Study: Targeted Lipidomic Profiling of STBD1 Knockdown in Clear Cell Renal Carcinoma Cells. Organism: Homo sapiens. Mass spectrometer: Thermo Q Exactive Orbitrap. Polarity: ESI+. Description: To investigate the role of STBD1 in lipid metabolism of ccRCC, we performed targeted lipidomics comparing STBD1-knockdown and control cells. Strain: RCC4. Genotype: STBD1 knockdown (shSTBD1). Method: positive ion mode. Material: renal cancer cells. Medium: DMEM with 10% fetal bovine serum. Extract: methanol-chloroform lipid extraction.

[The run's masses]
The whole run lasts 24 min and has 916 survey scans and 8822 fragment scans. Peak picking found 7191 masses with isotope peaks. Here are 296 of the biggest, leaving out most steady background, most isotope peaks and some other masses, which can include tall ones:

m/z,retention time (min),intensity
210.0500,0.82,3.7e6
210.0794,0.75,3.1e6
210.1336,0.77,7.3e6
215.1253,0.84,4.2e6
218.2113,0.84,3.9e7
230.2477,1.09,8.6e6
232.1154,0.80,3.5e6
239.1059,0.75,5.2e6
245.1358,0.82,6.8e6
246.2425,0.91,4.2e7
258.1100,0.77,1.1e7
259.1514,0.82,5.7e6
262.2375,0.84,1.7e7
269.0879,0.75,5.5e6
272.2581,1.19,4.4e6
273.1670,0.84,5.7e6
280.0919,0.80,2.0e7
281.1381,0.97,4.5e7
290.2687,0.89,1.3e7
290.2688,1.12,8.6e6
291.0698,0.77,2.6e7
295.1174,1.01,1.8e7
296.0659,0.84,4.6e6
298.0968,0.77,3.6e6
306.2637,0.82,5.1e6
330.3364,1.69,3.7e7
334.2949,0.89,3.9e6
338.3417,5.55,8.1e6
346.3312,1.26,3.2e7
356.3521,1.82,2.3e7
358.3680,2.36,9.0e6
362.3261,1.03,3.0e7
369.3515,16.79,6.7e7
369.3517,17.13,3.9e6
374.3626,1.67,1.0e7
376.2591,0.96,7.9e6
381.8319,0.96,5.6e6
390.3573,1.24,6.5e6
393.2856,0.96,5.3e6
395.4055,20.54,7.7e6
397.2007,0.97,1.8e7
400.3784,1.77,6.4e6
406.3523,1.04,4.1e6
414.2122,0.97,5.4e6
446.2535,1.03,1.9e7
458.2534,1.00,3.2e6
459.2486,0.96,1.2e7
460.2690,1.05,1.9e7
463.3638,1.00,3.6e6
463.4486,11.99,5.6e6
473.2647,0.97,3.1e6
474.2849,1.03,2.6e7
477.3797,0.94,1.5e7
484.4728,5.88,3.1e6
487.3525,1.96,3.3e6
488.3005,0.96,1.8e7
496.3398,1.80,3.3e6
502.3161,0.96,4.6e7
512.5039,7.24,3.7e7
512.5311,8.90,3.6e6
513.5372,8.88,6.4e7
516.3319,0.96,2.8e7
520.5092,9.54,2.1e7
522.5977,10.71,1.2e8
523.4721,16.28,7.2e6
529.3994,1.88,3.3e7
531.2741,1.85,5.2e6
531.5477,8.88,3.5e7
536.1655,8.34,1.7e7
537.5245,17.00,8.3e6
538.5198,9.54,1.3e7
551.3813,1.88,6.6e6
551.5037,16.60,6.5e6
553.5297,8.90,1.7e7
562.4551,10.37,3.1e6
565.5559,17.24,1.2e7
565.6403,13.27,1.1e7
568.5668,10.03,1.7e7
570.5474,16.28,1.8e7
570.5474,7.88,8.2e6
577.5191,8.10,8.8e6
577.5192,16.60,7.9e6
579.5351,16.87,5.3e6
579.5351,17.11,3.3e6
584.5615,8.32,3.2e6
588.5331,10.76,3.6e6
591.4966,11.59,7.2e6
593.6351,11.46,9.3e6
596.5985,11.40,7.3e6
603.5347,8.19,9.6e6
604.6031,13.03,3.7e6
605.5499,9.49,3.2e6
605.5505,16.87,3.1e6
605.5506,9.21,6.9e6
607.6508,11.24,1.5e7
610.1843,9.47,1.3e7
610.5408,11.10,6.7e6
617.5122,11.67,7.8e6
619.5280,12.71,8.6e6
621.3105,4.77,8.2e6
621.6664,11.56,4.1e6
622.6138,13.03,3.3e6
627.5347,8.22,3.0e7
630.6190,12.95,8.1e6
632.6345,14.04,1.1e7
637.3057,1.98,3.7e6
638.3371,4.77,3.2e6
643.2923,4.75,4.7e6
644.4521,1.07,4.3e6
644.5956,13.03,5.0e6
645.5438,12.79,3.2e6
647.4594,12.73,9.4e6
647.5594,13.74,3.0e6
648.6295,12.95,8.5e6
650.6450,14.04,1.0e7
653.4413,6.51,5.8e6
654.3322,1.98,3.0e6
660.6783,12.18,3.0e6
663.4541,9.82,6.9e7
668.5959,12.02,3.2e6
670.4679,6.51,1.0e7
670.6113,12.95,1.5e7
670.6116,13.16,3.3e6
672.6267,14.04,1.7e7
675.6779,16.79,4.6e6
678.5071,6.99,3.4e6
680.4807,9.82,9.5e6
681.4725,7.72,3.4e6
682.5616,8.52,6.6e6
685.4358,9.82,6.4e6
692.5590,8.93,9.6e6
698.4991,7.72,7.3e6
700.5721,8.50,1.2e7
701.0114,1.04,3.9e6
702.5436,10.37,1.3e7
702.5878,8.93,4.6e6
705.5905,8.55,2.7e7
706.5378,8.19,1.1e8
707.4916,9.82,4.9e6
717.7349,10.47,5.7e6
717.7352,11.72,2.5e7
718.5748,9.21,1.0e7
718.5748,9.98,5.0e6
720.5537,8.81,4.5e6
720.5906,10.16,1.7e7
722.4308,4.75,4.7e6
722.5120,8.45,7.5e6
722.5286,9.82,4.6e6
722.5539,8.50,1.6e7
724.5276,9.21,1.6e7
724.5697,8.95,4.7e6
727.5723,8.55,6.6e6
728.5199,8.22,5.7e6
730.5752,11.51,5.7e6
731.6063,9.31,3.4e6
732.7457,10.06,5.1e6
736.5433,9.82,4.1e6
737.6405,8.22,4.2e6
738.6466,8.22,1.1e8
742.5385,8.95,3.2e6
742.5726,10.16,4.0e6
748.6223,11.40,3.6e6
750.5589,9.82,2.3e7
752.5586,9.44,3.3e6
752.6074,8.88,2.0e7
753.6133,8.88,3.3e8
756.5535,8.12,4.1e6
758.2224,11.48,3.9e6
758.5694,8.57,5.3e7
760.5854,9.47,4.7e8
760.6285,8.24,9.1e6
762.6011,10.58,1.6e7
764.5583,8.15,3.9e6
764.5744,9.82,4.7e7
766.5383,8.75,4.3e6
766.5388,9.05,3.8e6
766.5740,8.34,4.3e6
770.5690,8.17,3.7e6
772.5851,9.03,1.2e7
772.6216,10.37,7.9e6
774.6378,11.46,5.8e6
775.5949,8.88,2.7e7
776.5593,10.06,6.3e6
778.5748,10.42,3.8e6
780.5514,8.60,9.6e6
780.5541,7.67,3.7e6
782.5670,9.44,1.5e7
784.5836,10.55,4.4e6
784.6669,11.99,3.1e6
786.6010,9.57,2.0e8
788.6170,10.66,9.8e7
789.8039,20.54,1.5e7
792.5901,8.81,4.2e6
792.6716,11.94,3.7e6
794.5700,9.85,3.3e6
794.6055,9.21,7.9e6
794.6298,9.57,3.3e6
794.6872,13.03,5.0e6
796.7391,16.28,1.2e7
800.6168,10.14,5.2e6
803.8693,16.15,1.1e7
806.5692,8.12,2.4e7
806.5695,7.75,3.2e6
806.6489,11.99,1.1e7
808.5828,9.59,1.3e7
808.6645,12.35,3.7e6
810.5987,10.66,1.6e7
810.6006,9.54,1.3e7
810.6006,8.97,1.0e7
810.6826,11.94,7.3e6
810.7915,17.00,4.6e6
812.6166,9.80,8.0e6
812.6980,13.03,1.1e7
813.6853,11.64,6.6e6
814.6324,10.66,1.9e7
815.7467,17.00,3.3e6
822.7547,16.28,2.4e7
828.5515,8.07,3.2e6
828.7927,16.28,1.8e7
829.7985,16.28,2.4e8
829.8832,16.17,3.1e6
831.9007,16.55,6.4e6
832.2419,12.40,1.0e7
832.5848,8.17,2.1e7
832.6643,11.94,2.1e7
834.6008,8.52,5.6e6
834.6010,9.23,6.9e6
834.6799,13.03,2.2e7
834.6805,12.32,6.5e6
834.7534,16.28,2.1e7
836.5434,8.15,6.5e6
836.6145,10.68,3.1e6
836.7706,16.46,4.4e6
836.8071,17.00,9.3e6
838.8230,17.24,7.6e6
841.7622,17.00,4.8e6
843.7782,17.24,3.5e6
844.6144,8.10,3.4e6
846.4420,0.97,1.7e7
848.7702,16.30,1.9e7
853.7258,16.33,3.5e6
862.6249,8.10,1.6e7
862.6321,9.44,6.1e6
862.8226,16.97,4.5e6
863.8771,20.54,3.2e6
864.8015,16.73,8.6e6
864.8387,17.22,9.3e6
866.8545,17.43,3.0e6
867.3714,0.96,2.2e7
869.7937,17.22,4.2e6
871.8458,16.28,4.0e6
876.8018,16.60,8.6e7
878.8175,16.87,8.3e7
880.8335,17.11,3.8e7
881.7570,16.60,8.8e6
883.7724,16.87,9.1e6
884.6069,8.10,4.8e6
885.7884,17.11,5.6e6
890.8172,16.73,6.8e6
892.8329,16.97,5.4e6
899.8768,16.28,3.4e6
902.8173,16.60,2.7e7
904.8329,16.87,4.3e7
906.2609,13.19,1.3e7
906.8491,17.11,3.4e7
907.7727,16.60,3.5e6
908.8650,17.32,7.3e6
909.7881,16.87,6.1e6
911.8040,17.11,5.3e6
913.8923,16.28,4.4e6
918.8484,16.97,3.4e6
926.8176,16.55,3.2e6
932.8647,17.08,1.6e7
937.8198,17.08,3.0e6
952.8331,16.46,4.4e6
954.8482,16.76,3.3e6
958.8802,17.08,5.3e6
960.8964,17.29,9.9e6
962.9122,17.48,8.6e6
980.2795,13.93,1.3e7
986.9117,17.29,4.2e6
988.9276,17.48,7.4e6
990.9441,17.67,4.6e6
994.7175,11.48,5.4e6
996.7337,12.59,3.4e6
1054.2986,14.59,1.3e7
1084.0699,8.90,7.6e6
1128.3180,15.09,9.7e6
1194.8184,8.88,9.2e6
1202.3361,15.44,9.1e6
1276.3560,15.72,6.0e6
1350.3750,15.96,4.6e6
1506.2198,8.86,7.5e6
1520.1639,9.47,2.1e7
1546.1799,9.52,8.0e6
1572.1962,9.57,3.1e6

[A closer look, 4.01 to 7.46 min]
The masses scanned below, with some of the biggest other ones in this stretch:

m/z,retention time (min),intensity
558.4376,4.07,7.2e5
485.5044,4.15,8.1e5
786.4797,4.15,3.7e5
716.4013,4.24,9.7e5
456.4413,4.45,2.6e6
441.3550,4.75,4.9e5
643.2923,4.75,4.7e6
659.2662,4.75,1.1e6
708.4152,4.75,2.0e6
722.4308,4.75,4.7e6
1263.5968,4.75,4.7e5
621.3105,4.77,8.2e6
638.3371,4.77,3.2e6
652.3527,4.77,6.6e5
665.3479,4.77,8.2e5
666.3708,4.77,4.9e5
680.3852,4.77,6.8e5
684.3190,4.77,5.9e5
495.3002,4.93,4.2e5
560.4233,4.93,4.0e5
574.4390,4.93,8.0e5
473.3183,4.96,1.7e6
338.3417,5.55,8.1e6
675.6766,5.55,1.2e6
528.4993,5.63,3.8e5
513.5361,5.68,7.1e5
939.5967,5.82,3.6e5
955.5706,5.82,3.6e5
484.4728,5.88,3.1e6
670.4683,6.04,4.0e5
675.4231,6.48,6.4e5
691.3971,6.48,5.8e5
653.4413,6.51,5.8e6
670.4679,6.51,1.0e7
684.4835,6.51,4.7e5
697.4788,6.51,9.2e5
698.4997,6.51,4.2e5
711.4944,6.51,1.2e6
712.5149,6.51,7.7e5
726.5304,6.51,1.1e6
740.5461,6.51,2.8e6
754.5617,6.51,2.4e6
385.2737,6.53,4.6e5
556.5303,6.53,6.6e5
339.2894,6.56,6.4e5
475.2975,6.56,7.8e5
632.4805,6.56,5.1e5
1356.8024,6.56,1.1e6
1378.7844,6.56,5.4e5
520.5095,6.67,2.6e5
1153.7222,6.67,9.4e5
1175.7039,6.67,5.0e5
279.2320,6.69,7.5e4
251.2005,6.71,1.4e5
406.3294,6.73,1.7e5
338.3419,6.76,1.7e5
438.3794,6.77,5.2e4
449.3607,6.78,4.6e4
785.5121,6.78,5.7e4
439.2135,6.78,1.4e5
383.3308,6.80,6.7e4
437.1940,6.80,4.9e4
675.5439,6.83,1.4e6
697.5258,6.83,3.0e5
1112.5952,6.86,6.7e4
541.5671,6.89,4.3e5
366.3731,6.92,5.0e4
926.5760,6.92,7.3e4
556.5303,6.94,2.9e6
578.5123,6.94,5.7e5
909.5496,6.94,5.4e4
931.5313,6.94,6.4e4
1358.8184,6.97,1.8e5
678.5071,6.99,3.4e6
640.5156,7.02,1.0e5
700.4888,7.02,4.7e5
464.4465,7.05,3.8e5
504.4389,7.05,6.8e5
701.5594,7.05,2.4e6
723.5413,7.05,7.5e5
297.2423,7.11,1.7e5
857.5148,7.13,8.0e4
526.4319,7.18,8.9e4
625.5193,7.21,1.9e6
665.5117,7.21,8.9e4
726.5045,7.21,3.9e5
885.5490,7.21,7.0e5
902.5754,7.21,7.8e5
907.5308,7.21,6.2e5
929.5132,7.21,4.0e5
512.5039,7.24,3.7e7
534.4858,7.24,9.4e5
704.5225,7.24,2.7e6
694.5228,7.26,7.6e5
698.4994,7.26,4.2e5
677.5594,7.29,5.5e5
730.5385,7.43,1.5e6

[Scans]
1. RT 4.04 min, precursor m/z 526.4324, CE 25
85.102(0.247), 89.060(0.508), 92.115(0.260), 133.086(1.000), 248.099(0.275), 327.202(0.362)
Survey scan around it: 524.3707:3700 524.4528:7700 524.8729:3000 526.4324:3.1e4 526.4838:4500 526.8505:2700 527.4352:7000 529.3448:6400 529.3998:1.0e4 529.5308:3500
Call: C27H60NO8+; most likely C27H56O8 as [M+NH4]+. No structure assigned. Estimated probability 0.90. Class: Organooxygen compounds.
Peak formulas, by exact mass: 85.102 = C6H13+; 327.202 = C14H31O8+ (loss of C13H29N)
Chance of each structure for C27H56O8 [M+NH4]+: CCCCCCCCCCCCCOCCOCCOCCOCCOCCOCCOCCO 18%; CC(C)CCCCCCCCCCOCCOCCOCCOCCOCCOCCOCCO 4%; CCCCCCCCCCCC(C)OCCOCCOCCOCCOCCOCCOCCO (in silico) 3%; not listed 75%

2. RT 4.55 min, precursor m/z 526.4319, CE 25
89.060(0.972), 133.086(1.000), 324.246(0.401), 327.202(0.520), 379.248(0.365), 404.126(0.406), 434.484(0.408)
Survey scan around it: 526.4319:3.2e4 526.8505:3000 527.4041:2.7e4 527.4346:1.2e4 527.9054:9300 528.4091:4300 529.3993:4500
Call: C27H60NO8+; most likely C27H56O8 as [M+NH4]+. No structure assigned.

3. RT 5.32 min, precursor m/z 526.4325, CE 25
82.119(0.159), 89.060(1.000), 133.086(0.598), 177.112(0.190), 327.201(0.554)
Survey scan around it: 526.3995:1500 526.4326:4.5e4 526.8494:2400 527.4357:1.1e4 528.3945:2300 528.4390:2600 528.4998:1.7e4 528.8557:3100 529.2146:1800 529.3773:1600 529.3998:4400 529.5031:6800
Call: C27H60NO8+; most likely C27H56O8 as [M+NH4]+. No structure assigned. Estimated probability 0.98. Class: Organooxygen compounds.
Chance of each structure for C27H56O8 [M+NH4]+: CCCCCCCCCCCCCOCCOCCOCCOCCOCCOCCOCCO 19%; CCCCCCCCCCCC(C)OCCOCCOCCOCCOCCOCCOCCO (in silico) 10%; not listed 71%

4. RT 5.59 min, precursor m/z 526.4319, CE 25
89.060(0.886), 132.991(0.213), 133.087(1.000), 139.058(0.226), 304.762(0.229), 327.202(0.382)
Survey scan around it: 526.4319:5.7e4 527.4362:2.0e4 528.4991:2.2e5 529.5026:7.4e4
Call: C27H60NO8+; most likely C27H56O8 as [M+NH4]+. No structure assigned. Estimated probability 0.96. Class: Organooxygen compounds.
Peak formulas, by exact mass: 327.202 = C14H31O8+ (loss of C13H29N)

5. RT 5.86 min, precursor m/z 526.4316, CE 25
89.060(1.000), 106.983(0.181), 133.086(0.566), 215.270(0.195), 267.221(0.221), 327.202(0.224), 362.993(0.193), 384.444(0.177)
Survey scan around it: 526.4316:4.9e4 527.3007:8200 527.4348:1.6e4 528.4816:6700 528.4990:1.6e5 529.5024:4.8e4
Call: Ion formula C27H60NO8+; adduct and structure open. Estimated probability 0.98. Class: Organooxygen compounds.
Peak formulas, by exact mass: 327.202 = C14H31O8+ (loss of C13H29N)

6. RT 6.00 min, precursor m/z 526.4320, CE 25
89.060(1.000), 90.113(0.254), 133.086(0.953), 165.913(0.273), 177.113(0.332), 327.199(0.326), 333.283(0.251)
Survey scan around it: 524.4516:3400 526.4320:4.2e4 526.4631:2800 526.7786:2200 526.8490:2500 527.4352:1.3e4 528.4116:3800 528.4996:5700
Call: C27H60NO8+; most likely C27H56O8 as [M+NH4]+. No structure assigned. Estimated probability 0.95. Class: Organooxygen compounds.
Chance of each structure for C27H56O8 [M+NH4]+: CCCCCCCCCCCCCOCCOCCOCCOCCOCCOCCOCCO 19%; CCCCCCCCCCCC(C)OCCOCCOCCOCCOCCOCCOCCO (in silico) 10%; not listed 71%

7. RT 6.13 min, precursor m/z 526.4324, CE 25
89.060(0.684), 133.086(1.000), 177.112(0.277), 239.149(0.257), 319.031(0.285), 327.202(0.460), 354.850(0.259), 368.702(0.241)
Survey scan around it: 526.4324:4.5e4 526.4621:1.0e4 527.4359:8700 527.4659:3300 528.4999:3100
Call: C27H60NO8+; most likely C27H56O8 as [M+NH4]+. No structure assigned. Estimated probability 0.95. Class: Organooxygen compounds.
Peak formulas, by exact mass: 239.149 = C10H23O6+; 327.202 = C14H31O8+ (loss of C13H29N)
Chance of each structure for C27H56O8 [M+NH4]+: CCCCCCCCCCCCCOCCOCCOCCOCCOCCOCCOCCO 19%; CCCCCCCCCCCC(C)OCCOCCOCCOCCOCCOCCOCCO (in silico) 10%; not listed 71%

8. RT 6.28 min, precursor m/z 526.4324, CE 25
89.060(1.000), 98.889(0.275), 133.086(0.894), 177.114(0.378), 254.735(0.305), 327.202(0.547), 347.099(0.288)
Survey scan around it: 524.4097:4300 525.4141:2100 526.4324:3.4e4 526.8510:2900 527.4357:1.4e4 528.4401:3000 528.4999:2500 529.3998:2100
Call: C27H60NO8+; most likely C27H56O8 as [M+NH4]+. No structure assigned. Estimated probability 0.95. Class: Organooxygen compounds.
Peak formulas, by exact mass: 327.202 = C14H31O8+ (loss of C13H29N)
Chance of each structure for C27H56O8 [M+NH4]+: CCCCCCCCCCCCCOCCOCCOCCOCCOCCOCCOCCO 19%; CCCCCCCCCCCC(C)OCCOCCOCCOCCOCCOCCOCCO (in silico) 10%; not listed 71%

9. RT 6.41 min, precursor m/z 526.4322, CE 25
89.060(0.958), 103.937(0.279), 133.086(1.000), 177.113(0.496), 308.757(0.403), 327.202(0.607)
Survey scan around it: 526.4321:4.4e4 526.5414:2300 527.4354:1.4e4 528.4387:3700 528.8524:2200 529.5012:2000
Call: C27H60NO8+; most likely C27H56O8 as [M+NH4]+. No structure assigned. Estimated probability 0.96. Class: Organooxygen compounds.
Chance of each structure for C27H56O8 [M+NH4]+: CCCCCCCCCCCCCOCCOCCOCCOCCOCCOCCOCCO 19%; CCCCCCCCCCCC(C)OCCOCCOCCOCCOCCOCCOCCO (in silico) 10%; not listed 71%

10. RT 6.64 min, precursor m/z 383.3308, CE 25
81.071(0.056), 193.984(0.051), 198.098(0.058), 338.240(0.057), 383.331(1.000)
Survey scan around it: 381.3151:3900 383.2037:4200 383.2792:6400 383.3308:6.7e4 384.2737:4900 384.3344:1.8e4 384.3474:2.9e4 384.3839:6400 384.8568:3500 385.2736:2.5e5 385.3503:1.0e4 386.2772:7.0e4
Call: Ion formula probably C27H43O+. A better scan would help confirm this.

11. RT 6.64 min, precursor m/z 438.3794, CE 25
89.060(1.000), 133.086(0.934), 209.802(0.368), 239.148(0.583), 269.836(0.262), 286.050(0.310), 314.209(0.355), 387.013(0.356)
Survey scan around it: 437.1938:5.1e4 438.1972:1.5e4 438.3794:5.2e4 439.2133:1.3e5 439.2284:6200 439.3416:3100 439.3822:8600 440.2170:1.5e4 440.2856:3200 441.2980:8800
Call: Ion formula probably C23H52NO6+. A better scan would help confirm this.

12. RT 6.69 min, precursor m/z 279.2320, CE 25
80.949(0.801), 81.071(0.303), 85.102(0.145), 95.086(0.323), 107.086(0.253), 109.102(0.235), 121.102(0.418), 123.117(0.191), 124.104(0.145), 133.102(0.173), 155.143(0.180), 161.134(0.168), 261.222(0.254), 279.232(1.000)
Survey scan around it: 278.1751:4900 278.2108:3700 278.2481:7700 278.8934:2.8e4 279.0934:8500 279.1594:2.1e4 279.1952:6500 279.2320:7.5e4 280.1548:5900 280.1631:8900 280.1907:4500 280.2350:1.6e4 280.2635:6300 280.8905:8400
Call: Ion formula C18H31O2+; adduct and structure open. Estimated probability 1.00.
Peak formulas, by exact mass: 81.071 = C6H9+ (loss of C12H22O2); 85.102 = C6H13+ (loss of C12H18O2); 95.086 = C7H11+ (loss of C11H20O2); 107.086 = C8H11+ (loss of C10H20O2); 109.102 = C8H13+ (loss of C10H18O2); 121.102 = C9H13+ (loss of C9H18O2); 123.117 = C9H15+ (loss of C9H16O2); 133.102 = C10H13+ (loss of C8H18O2); 155.143 = C10H19O+ (loss of C8H12O); 161.134 = C12H17+ (loss of C6H14O2); 261.222 = C18H29O+ (loss of H2O); 279.232 = C18H31O2+ precursor

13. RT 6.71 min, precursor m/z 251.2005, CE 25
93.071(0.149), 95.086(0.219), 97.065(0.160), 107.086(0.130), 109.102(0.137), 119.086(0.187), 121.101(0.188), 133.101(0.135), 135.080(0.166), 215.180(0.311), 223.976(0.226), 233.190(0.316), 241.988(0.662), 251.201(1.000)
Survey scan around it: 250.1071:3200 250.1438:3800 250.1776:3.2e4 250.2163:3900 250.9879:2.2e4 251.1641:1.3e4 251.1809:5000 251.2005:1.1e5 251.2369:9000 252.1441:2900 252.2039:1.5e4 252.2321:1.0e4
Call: Ion formula C16H27O2+; adduct and structure open. Estimated probability 0.91.
Peak formulas, by exact mass: 93.071 = C7H9+ (loss of C9H18O2); 95.086 = C7H11+ (loss of C9H16O2); 97.065 = C6H9O+ (loss of C10H18O); 107.086 = C8H11+ (loss of C8H16O2); 109.102 = C8H13+ (loss of C8H14O2); 119.086 = C9H11+ (loss of C7H16O2); 121.101 = C9H13+ (loss of C7H14O2); 133.101 = C10H13+ (loss of C6H14O2); 135.080 = C9H11O+ (loss of C7H16O); 215.180 = C16H23+ (loss of 2 H2O); 233.190 = C16H25O+ (loss of H2O); 251.201 = C16H27O2+ precursor

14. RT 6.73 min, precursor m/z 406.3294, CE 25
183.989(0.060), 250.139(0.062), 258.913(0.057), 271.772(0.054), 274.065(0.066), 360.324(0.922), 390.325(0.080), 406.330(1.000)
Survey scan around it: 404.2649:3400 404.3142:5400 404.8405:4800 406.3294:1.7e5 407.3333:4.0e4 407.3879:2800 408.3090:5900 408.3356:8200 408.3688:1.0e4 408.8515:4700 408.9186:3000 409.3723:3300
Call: Ion formula probably C23H45NNaO3+. A better scan would help confirm this.

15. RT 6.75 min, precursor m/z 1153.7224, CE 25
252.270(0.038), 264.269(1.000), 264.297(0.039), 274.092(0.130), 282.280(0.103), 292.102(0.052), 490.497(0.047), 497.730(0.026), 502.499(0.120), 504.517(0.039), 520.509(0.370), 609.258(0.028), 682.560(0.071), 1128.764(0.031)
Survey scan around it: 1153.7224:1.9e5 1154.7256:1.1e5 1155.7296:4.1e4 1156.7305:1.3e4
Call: Ion formula C57H105N2O21+; adduct and structure open.

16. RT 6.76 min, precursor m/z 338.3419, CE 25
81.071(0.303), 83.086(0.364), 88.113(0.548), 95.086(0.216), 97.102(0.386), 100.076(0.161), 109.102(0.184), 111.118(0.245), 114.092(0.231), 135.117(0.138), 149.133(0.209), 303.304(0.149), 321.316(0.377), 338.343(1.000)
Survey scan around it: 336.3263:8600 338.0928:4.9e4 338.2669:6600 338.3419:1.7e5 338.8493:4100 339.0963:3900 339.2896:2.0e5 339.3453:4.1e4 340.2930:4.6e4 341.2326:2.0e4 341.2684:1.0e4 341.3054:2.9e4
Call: C22H44NO+; most likely C22H43NO as [M+H]+. No structure assigned. Estimated probability 0.88. Class: Fatty Acyls.
Peak formulas, by exact mass: 81.071 = C6H9+; 83.086 = C6H11+; 88.113 = C5H14N+; 95.086 = C7H11+; 97.102 = C7H13+; 100.076 = C5H10NO+; 109.102 = C8H13+; 111.118 = C8H15+; 114.092 = C6H12NO+; 135.117 = C10H15+; 149.133 = C11H17+; 338.343 = C22H44NO+ precursor

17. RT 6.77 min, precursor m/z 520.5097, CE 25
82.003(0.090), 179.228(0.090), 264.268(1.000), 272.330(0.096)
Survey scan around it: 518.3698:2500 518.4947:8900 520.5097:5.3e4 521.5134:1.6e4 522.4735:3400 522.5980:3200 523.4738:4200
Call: Ion formula probably C34H66NO2+.

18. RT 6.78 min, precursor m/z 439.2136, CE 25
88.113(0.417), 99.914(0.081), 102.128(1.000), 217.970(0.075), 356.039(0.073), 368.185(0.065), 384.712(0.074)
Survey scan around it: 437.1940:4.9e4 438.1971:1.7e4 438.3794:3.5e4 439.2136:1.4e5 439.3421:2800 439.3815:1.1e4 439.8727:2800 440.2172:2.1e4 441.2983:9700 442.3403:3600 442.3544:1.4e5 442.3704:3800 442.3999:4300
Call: Small ions: 102.128 C6H16N+, 88.113 C5H14N+. No formula scored well. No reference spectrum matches.

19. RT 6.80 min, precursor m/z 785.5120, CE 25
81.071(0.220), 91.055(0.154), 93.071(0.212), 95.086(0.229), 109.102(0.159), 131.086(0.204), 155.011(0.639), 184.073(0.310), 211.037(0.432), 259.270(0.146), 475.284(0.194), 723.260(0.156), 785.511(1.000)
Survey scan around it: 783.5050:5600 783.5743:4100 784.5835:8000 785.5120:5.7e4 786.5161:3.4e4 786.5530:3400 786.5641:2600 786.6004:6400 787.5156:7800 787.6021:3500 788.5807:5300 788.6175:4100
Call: Small ions: 131.086 C10H11+, 109.102 C8H13+, 95.086 C7H11+, 93.071 C7H9+, 91.055 C7H7+, 81.071 C6H9+. Possible markers: 91.055 (benzyl or tropylium). No formula scored well. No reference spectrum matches.

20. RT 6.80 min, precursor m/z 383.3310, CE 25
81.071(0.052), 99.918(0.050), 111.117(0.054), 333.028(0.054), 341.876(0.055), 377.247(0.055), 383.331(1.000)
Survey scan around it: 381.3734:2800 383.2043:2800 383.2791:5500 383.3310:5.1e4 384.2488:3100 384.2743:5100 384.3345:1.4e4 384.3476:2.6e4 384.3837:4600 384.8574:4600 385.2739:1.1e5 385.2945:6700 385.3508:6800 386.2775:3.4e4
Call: Ion formula probably C27H43O+. A better scan would help confirm this.

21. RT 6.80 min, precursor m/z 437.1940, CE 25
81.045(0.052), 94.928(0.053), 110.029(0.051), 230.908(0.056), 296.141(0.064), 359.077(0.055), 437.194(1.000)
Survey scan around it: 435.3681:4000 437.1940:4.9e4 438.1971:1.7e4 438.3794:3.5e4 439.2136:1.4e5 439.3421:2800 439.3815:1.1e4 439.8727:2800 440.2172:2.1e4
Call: Ion formula C24H30NaO6+; adduct and structure open. Another ion of the same compound would help confirm this.

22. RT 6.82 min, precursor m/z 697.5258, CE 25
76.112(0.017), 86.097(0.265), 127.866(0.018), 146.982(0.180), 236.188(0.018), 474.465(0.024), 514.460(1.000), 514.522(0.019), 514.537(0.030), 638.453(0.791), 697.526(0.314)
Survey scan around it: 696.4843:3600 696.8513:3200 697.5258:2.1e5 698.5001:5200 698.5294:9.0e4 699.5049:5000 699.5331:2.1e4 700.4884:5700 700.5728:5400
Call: Ion formula C37H75N2NaO6P+; adduct and structure open.

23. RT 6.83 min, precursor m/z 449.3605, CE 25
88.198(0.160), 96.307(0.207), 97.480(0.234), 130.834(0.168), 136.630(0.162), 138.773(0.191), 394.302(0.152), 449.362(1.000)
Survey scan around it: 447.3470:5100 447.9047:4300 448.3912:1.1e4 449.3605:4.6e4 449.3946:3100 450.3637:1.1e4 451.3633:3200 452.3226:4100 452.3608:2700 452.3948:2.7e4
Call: Ion formula C26H50NaO4+; adduct and structure open. Another ion of the same compound would help confirm this.

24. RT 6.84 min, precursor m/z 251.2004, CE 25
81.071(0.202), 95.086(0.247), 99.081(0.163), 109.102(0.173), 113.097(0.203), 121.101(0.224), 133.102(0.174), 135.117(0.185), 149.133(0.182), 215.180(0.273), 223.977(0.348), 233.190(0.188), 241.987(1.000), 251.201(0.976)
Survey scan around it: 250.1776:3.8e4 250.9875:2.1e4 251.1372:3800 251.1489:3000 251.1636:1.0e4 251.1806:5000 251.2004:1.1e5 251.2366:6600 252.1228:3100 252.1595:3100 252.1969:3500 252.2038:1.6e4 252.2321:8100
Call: Ion formula C16H27O2+; adduct and structure open. Estimated probability 0.91.
Peak formulas, by exact mass: 81.071 = C6H9+ (loss of C10H18O2); 95.086 = C7H11+ (loss of C9H16O2); 99.081 = C6H11O+ (loss of C10H16O); 109.102 = C8H13+ (loss of C8H14O2); 113.097 = C7H13O+ (loss of C9H14O); 121.101 = C9H13+ (loss of C7H14O2); 133.102 = C10H13+ (loss of C6H14O2); 135.117 = C10H15+ (loss of C6H12O2); 149.133 = C11H17+ (loss of C5H10O2); 215.180 = C16H23+ (loss of 2 H2O); 251.201 = C16H27O2+ precursor

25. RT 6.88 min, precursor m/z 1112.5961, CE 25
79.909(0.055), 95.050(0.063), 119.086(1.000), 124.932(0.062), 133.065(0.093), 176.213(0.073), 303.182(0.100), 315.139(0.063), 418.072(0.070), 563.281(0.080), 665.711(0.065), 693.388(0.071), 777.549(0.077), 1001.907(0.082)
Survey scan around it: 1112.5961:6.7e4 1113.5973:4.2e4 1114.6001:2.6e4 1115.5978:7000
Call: Small ions: 119.086 C9H11+, 95.050 C6H7O+. No formula scored well. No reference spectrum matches.

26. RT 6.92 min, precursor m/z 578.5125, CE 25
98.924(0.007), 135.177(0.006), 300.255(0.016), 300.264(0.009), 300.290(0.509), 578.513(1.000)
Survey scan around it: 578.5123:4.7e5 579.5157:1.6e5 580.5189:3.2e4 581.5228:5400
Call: Ion formula probably C34H69NNaO4+. Another ion of the same compound would help confirm this.

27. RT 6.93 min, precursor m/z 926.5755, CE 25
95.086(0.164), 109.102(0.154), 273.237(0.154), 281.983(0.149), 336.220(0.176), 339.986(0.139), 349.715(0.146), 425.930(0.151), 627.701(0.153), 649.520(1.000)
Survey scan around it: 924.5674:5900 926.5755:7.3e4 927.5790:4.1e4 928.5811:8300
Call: Lipid: PI 40:7 (C49H81O13P, [M+NH4]+).
Peak formulas, by exact mass: 95.086 = C7H11+; 109.102 = C8H13+; 336.220 = C19H30NO4+; 339.986 = C12H7NO9P+; 649.520 = C36H74O7P+

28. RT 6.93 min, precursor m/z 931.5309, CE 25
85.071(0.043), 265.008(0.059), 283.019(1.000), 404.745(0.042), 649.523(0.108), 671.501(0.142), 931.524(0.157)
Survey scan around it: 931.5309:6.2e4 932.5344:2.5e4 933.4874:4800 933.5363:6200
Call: Comes out with scan 27, and together they fit one molecule, C49H81O13P, as [M+NH4]+ there and [M+Na]+ here. The ion is then C49H81NaO13P+.

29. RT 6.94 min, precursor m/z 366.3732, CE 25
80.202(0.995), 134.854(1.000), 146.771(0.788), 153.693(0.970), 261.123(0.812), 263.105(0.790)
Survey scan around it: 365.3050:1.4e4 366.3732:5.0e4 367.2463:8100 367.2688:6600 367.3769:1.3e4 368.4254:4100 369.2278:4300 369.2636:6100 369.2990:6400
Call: Ion formula probably C24H48NO+. A better scan would help confirm this. Much of the strong signal is not assigned to this ion.

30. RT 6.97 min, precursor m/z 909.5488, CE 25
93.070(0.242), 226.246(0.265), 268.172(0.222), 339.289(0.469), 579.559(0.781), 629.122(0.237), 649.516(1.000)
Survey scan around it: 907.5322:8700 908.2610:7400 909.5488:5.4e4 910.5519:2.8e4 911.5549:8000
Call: Ion formula probably C49H82O13P+. Another ion of the same compound would help confirm this.

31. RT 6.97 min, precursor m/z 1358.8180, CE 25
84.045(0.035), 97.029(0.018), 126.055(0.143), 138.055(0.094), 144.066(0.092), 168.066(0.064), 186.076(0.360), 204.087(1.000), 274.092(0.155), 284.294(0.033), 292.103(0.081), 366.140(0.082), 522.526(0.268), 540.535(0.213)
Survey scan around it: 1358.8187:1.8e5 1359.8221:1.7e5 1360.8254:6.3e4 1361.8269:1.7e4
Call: [M+H]+ of C65H119N3O26; a weak lead is GM2 d18:0/16:0, CCCCCCCCCCCCCCCC(=O)NC(COC1OC(CO)C(OC2OC(CO)C(OC3OC(CO)C(O)C(O)C3NC(C)=O)C(OC3(C(=O)O)CC(O)C(NC(C)=O)C(C(O)C(O)CO)O3)C2O)C(O)C1O)C(O)CCCCCCCCCCCCCCC or something close to it. Estimated probability 0.51.
Peak formulas, by exact mass: 126.055 = C6H8NO2+; 138.055 = C7H8NO2+; 144.066 = C6H10NO3+; 168.066 = C8H10NO3+; 186.076 = C8H12NO4+; 204.087 = C8H14NO5+; 274.092 = C11H16NO7+
Chance of each structure for C65H119N3O26 [M+H]+: GM2 d18:0/16:0, CCCCCCCCCCCCCCCC(=O)NC(COC1OC(CO)C(OC2OC(CO)C(OC3OC(CO)C(O)C(O)C3NC(C)=O)C(OC3(C(=O)O)CC(O)C(NC(C)=O)C(C(O)C(O)CO)O3)C2O)C(O)C1O)C(O)CCCCCCCCCCCCCCC 15%; not listed 85%

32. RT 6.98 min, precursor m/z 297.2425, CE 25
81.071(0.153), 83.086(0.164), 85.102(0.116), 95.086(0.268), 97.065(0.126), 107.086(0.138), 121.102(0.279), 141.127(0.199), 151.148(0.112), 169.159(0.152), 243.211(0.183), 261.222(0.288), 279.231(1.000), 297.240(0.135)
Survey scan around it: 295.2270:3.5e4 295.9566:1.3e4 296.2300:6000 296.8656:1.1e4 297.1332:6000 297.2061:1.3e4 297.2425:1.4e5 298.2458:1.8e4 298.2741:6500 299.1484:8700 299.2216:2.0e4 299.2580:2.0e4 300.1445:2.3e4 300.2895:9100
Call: Ion formula C18H33O3+; adduct and structure open. Estimated probability 1.00.
Peak formulas, by exact mass: 81.071 = C6H9+; 83.086 = C6H11+; 85.102 = C6H13+; 95.086 = C7H11+; 97.065 = C6H9O+; 107.086 = C8H11+ (loss of C10H22O3); 121.102 = C9H13+ (loss of C9H20O3); 141.127 = C9H17O+ (loss of C9H16O2); 169.159 = C11H21O+ (loss of C7H12O2); 243.211 = C18H27+ (loss of 3 H2O); 261.222 = C18H29O+ (loss of 2 H2O); 297.240 = C18H33O3+ precursor

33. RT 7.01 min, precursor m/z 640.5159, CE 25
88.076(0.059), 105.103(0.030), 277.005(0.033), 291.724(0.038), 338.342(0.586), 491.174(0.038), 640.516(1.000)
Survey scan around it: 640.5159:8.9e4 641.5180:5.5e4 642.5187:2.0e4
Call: Small ions: 105.103 C4H13N2O+, 88.076 C4H10NO+. No formula scored well. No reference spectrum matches.

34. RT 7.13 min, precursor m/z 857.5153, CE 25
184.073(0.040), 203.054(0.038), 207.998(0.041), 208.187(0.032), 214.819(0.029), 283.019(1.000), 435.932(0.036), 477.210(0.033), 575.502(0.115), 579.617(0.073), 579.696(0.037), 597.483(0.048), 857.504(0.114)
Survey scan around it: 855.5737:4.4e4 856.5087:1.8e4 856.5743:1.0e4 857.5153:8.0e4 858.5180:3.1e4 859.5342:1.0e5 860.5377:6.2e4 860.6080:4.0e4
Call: Ion formula C43H79NaO13P+; adduct and structure open.

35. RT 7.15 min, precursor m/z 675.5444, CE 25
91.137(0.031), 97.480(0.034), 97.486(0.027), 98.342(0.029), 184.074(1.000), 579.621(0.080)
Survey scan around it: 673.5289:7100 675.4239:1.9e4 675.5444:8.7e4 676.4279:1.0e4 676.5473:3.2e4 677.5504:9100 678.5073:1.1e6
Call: C37H76N2O6P+; most likely C37H75N2O6P as [M+H]+. No structure assigned. A better scan would help confirm this. Estimated probability 0.82.
Peak formulas, by exact mass: 184.074 = C5H15NO4P+

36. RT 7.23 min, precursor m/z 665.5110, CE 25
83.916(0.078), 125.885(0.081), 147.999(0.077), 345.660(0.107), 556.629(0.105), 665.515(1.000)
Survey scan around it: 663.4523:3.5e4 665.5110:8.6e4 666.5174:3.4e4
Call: Reads as inorganic or metal-containing ion. Estimated probability 0.65.

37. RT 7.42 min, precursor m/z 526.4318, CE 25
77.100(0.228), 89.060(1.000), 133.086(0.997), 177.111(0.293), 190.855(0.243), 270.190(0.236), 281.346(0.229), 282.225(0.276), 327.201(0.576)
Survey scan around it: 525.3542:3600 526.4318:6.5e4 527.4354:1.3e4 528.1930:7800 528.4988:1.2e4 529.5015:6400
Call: Ion formula probably C27H60NO8+. A better scan would help confirm this.

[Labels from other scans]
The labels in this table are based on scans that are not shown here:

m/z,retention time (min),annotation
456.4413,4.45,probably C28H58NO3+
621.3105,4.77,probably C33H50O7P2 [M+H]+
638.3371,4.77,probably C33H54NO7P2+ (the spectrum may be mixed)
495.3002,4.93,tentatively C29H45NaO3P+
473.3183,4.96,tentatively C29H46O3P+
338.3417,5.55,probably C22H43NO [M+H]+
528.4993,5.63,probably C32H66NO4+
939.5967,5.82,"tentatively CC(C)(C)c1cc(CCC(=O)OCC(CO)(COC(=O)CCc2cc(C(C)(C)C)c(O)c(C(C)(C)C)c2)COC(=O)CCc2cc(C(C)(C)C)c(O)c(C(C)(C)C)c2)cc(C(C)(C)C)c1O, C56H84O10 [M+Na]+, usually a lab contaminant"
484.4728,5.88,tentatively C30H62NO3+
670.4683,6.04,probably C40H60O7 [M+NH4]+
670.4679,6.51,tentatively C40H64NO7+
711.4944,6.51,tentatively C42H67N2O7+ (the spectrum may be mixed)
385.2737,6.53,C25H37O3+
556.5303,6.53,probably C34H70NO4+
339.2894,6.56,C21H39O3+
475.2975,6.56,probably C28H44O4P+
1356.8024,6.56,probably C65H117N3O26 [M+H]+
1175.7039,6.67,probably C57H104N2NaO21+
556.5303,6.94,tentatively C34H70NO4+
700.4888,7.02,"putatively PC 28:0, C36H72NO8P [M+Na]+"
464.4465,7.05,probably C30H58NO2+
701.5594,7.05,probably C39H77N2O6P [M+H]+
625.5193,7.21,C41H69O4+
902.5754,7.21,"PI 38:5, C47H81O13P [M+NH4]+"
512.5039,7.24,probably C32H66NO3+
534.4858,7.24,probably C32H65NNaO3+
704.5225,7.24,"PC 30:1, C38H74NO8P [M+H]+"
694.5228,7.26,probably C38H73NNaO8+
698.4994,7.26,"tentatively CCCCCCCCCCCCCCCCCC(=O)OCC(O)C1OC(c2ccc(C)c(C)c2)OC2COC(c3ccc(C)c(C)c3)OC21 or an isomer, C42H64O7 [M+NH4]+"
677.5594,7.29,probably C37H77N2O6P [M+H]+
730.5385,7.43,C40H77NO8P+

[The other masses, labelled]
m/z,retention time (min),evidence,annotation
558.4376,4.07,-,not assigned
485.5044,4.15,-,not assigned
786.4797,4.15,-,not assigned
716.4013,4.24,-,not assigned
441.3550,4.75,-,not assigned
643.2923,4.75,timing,probably [M+Na]+ of the molecule that gives 621.3105 (C33H50O7P2)
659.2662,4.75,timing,probably [M+K]+ of the molecule that gives 621.3105 (C33H50O7P2)
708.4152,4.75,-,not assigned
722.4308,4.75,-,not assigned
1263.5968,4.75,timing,probably [2M+Na]+ of the molecule that gives 621.3105 (C33H50O7P2)
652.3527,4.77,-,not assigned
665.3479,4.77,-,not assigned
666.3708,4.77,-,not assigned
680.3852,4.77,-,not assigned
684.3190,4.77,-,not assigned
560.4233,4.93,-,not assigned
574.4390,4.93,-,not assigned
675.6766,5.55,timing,probably [2M+H]+ of the molecule that gives 338.3417 (C22H43NO)
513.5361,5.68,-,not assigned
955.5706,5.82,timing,"probably [M+K]+ of the molecule that gives 939.5967 (C56H84O10), usually a lab contaminant"
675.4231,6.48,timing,probably [M+Na]+ of the molecule that gives 670.4679 (tentatively C40H60O7)
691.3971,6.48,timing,probably [M+K]+ of the molecule that gives 670.4679 (tentatively C40H60O7)
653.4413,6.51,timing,probably [M+H]+ of the molecule that gives 670.4679 (tentatively C40H60O7)
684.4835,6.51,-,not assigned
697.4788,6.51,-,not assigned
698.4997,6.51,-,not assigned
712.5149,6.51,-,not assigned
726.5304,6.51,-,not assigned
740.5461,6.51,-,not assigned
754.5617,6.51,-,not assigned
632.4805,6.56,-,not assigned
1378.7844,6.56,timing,probably [M+Na]+ of the molecule that gives 1356.8024 (C65H117N3O26)
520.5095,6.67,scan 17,tentatively C34H66NO2+
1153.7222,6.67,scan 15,probably C57H105N2O21+
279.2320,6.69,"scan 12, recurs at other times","C18H31O2+ (perhaps background, or a peak's tail)"
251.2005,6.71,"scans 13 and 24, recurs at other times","C16H27O2+ (perhaps background, or a peak's tail)"
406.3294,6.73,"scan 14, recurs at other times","tentatively C23H45NNaO3+ (perhaps background, or a peak's tail)"
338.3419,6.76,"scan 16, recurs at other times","probably C22H43NO [M+H]+ (perhaps background, or a peak's tail)"
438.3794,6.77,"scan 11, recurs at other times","tentatively C23H52NO6+ (perhaps background, or a peak's tail)"
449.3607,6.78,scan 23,probably C26H50NaO4+
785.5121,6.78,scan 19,not assigned
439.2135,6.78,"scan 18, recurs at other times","not assigned (perhaps background, or a peak's tail)"
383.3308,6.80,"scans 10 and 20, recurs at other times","tentatively C27H43O+ (perhaps background, or a peak's tail)"
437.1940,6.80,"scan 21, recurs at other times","probably C24H30NaO6+ (perhaps background, or a peak's tail)"
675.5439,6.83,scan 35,probably C37H75N2O6P [M+H]+
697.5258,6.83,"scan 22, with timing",probably [M+Na]+ of the molecule that gives 675.5439 (C37H75N2O6P)
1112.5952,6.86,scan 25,not assigned
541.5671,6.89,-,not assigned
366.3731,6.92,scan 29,tentatively C24H48NO+ (the spectrum may be mixed)
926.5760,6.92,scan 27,"PI 40:7, C49H81O13P [M+NH4]+"
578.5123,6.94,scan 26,tentatively C34H69NNaO4+
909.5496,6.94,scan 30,tentatively C49H82O13P+
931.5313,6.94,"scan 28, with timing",probably [M+Na]+ of the molecule that gives 926.5760 (PI 40:7)
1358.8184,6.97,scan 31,"tentatively GM2 d18:0/16:0 or an isomer, C65H119N3O26 [M+H]+"
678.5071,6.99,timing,probably [M+H]+ of the molecule that gives 700.4888 (putatively PC 28:0)
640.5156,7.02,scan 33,not assigned
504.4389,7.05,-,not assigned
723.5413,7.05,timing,probably [M+Na]+ of the molecule that gives 701.5594 (C39H77N2O6P)
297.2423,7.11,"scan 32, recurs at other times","C18H33O3+ (perhaps background, or a peak's tail)"
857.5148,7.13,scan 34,probably C43H79NaO13P+
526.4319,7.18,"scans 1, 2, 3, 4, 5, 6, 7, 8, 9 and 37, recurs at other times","probably C27H56O8 [M+NH4]+ (perhaps background, or a peak's tail)"
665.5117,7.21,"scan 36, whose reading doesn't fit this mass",not assigned
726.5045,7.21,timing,probably [M+Na]+ of the molecule that gives 704.5225 (PC 30:1)
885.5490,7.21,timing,probably [M+H]+ of the molecule that gives 902.5754 (PI 38:5)
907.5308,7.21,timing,probably [M+Na]+ of the molecule that gives 902.5754 (PI 38:5)
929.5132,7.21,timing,probably [M+2Na-H]+ of the molecule that gives 902.5754 (PI 38:5)

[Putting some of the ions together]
- At 4.77 min, 4 masses probably come from one molecule, C33H50O7P2: 621.3105 [M+H]+, 643.2923 [M+Na]+, 659.2662 [M+K]+ and 1263.5968 [2M+Na]+.
- At 5.55 min, 2 masses probably come from one molecule, C22H43NO: 338.3417 [M+H]+ and 675.6766 [2M+H]+.
- At 5.82 min, 2 masses probably come from one molecule, tentatively CC(C)(C)c1cc(CCC(=O)OCC(CO)(COC(=O)CCc2cc(C(C)(C)C)c(O)c(C(C)(C)C)c2)COC(=O)CCc2cc(C(C)(C)C)c(O)c(C(C)(C)C)c2)cc(C(C)(C)C)c1O (C56H84O10), usually a lab contaminant: 939.5967 [M+Na]+ and 955.5706 [M+K]+.
- At 6.51 min, 4 masses probably come from one molecule, C40H60O7: 670.4679 [M+NH4]+, 653.4413 [M+H]+, 675.4231 [M+Na]+ and 691.3971 [M+K]+.
- At 6.56 min, 2 masses probably come from one molecule, C65H117N3O26: 1356.8024 [M+H]+ and 1378.7844 [M+Na]+.
- At 6.83 min, 2 masses probably come from one molecule, C37H75N2O6P: 675.5439 [M+H]+ and 697.5258 [M+Na]+.
- At 6.92 min, 2 masses probably come from one molecule, PI 40:7 (C49H81O13P): 926.5760 [M+NH4]+ and 931.5313 [M+Na]+.
- At 7.02 min, 2 masses probably come from one molecule, putatively PC 28:0 (C36H72NO8P): 700.4888 [M+Na]+ and 678.5071 [M+H]+.
- At 7.05 min, 2 masses probably come from one molecule, C39H77N2O6P: 701.5594 [M+H]+ and 723.5413 [M+Na]+.
- At 7.21 min, 4 masses probably come from one molecule, PI 38:5 (C47H81O13P): 902.5754 [M+NH4]+, 885.5490 [M+H]+, 907.5308 [M+Na]+ and 929.5132 [M+2Na-H]+.
- At 7.24 min, 2 masses probably come from one molecule, PC 30:1 (C38H74NO8P): 704.5225 [M+H]+ and 726.5045 [M+Na]+.